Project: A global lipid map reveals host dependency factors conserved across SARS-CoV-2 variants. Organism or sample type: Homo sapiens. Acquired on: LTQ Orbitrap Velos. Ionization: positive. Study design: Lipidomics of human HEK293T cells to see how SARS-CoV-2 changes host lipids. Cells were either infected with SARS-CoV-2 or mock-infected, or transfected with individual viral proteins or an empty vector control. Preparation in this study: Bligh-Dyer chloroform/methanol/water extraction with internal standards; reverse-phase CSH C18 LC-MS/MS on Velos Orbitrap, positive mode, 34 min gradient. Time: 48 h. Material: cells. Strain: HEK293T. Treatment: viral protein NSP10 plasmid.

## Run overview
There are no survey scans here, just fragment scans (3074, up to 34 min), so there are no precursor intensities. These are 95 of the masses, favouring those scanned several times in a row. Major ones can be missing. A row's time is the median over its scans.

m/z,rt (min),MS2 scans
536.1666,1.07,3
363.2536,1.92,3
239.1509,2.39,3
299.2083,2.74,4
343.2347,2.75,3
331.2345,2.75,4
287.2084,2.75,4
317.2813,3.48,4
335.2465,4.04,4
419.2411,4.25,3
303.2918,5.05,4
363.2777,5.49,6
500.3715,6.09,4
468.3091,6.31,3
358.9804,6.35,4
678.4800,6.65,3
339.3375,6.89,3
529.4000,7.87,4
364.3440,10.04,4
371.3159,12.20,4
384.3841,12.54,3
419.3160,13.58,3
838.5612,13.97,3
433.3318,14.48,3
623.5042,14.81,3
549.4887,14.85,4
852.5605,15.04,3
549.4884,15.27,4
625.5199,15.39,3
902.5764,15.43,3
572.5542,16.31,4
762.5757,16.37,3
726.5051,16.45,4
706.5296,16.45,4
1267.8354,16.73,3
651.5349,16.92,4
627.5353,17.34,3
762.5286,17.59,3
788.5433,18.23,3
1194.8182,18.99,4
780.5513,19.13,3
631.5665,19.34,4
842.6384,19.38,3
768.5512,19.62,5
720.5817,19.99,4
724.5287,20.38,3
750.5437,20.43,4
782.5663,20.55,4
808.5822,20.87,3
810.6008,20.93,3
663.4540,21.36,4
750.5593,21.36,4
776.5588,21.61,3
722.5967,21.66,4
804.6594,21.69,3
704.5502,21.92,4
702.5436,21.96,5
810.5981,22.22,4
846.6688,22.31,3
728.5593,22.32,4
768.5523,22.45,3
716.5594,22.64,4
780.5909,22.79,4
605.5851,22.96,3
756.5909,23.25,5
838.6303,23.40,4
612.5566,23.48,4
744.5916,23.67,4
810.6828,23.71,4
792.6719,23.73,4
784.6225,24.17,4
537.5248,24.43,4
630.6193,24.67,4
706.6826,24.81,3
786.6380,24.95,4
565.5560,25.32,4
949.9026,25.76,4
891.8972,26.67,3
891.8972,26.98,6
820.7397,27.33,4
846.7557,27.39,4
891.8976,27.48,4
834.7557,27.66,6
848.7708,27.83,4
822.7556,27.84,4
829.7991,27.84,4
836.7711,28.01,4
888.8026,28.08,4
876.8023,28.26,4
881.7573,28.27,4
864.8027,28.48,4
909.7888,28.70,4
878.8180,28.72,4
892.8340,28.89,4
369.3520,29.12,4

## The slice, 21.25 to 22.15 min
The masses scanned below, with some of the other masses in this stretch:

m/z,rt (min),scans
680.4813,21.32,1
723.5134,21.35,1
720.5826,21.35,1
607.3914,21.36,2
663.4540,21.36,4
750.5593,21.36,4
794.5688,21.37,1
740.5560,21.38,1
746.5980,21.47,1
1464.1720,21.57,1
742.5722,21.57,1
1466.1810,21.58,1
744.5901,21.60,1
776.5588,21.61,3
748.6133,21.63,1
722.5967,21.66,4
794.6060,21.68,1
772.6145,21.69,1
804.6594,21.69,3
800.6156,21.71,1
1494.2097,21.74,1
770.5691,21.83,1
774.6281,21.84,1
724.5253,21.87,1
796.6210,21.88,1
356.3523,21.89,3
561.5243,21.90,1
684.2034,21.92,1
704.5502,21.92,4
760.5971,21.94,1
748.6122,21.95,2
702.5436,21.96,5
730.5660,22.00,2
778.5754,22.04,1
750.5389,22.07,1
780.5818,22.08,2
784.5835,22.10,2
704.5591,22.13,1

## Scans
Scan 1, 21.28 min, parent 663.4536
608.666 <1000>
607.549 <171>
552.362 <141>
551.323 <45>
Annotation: The ion is C42H64O4P+. A better scan would help confirm this. Much of the strong signal is not assigned to this ion.

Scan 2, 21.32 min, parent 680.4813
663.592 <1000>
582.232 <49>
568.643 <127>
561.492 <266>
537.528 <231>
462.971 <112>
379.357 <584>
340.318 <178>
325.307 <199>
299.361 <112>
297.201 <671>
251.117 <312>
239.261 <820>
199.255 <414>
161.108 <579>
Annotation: Ion formula probably C42H67NO4P+. This ion alone may not settle the call.

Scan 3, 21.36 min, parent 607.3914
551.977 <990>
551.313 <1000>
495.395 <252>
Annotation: Ion formula probably C38H56O4P+. A better scan would help confirm this. Much of the strong signal is not assigned to this ion.

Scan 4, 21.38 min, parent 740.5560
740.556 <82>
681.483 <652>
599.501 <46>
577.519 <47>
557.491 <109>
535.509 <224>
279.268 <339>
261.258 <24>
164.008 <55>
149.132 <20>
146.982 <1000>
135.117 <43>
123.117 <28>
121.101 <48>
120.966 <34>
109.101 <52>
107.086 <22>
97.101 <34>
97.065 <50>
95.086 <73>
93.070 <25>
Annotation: Ion C40H80NNaO7P+, likely [M+Na]+ of C40H80NO7P; structure open. Estimated probability 0.88.
Peak formulas, by exact mass:
  95.086: C7H11+
  97.065: C6H9O+
  109.101: C8H13+
  121.101: C9H13+
  135.117: C10H15+
  146.982: C2H5NaO4P+
  164.008: C2H8NNaO4P+
  279.268: C19H35O+
  557.491: C35H66NaO3+
  681.483: C37H71NaO7P+ (C3H9N lost)
  740.556: C40H80NNaO7P+ (precursor)

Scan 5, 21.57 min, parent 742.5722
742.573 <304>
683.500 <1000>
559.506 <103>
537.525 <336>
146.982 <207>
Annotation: Ion C40H82NNaO7P+, likely [M+Na]+ of C40H82NO7P; structure open. Estimated probability 0.95.
Peak formulas, by exact mass:
  146.982: C2H5NaO4P+
  537.525: C35H69O3+
  559.506: C35H68NaO3+
  683.500: C37H73NaO7P+ (C3H9N lost)
  742.573: C40H82NNaO7P+ (precursor)

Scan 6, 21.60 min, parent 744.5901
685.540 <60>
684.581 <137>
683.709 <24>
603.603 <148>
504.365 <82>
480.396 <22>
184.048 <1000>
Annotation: Ion formula probably C42H83NO7P+. A better scan would help confirm this.

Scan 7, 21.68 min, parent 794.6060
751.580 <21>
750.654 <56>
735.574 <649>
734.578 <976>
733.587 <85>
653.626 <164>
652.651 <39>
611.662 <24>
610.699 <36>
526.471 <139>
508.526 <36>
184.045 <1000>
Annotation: Ion formula probably C46H85NO7P+. A better scan would help confirm this.

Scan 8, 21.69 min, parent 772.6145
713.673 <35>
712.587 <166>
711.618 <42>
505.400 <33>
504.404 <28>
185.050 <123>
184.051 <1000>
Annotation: Ion formula probably C44H85NO7P+. What was isolated is the M+2 isotope of that ion. Estimated probability 0.52.

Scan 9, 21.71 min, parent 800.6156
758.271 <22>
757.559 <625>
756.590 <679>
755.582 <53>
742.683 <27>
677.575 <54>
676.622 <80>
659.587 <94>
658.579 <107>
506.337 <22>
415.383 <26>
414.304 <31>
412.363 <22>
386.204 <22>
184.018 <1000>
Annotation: Ion formula probably C45H87NO8P+. A better scan would help confirm this.

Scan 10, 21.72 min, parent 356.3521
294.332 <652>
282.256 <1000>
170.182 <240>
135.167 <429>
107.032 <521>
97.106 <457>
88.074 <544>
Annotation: The ion is C22H46NO2+. Much of the strong signal is not assigned to this ion.

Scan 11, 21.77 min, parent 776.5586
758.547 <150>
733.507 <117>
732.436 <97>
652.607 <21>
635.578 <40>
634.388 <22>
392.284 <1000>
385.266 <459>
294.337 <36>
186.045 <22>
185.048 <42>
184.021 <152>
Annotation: Ion formula probably C45H79NO7P+. A better scan would help confirm this. Estimated probability 0.83.
Peak formulas, by exact mass:
  733.507: C42H72NO7P+•
  758.547: C45H77NO6P+ (H2O lost)

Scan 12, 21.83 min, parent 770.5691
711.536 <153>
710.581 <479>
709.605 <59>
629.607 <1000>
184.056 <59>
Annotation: Ion formula probably C43H81NO8P+.

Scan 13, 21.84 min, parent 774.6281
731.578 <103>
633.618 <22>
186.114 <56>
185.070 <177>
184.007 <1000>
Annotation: Ion formula probably C44H87NO7P+. What was isolated is the M+2 isotope of that ion. Estimated probability 0.56.

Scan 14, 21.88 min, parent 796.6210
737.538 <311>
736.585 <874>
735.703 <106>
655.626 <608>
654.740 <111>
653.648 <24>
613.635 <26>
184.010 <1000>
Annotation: Ion formula probably C46H87NO7P+. A better scan would help confirm this. Much of the strong signal is not assigned to this ion.

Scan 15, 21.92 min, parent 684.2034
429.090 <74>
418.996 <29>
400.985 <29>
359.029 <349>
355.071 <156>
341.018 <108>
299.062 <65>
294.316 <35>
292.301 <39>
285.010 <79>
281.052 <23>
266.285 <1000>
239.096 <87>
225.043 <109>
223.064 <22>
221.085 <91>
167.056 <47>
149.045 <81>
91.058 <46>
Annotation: Reads as siloxane background ion. Estimated probability 0.95.

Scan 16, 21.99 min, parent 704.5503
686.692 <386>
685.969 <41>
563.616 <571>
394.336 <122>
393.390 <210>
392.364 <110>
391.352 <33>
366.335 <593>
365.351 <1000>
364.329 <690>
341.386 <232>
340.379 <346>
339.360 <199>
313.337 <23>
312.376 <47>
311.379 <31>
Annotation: Ion formula probably C39H77NO7P+. What was isolated is the M+2 isotope of that ion.

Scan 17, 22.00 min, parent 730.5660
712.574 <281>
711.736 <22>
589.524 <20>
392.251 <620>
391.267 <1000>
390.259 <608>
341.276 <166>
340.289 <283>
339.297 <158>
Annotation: Ion formula probably C41H79NO7P+. What was isolated is the M+2 isotope of that ion.

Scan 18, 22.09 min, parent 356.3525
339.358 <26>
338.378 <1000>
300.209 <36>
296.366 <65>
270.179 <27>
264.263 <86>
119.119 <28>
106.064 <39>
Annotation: The ion is C22H46NO2+. Much of the strong signal is not assigned to this ion.

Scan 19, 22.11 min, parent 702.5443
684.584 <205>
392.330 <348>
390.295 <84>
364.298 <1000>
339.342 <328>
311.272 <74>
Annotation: The ion is C39H77NO7P+. A better scan would help confirm this. Estimated probability 0.95.
Peak formulas, by exact mass:
  364.298: C19H43NO3P+
  392.330: C21H47NO3P+

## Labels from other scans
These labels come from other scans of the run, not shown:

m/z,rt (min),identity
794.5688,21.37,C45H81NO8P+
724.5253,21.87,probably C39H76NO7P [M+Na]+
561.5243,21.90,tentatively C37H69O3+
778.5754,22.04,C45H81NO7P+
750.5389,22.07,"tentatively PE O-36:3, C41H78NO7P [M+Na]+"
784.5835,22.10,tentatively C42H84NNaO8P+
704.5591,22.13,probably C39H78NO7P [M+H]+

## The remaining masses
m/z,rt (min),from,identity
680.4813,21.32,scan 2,tentatively C42H67NO4P+
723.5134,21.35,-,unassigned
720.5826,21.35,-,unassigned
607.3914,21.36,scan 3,tentatively C38H56O4P+ (the spectrum may be mixed)
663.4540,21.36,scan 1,probably C42H64O4P+ (the spectrum may be mixed)
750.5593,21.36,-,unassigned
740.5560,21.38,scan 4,probably C40H80NO7P [M+Na]+
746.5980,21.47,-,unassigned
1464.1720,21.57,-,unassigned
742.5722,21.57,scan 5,probably C40H82NO7P [M+Na]+
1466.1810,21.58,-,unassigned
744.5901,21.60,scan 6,tentatively C42H83NO7P+
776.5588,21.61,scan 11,tentatively C45H79NO7P+
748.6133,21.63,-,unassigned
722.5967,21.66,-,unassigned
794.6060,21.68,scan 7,tentatively C46H85NO7P+
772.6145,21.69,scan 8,perhaps an isotope peak of C44H85NO7P+
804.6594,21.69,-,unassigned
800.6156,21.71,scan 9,tentatively C45H87NO8P+
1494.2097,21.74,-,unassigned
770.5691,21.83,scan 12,tentatively C43H81NO8P+
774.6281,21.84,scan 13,perhaps an isotope peak of C44H87NO7P+
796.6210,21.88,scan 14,tentatively C46H87NO7P+ (the spectrum may be mixed)
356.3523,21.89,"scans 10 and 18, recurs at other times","probably C22H46NO2+ (the spectrum may be mixed) (perhaps background, or a peak's tail)"
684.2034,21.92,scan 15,probably a siloxane background ion
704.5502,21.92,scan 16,perhaps an isotope peak of C39H77NO7P+
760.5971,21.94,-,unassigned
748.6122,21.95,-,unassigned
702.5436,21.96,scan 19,probably C39H77NO7P+
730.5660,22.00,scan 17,perhaps an isotope peak of C41H79NO7P+
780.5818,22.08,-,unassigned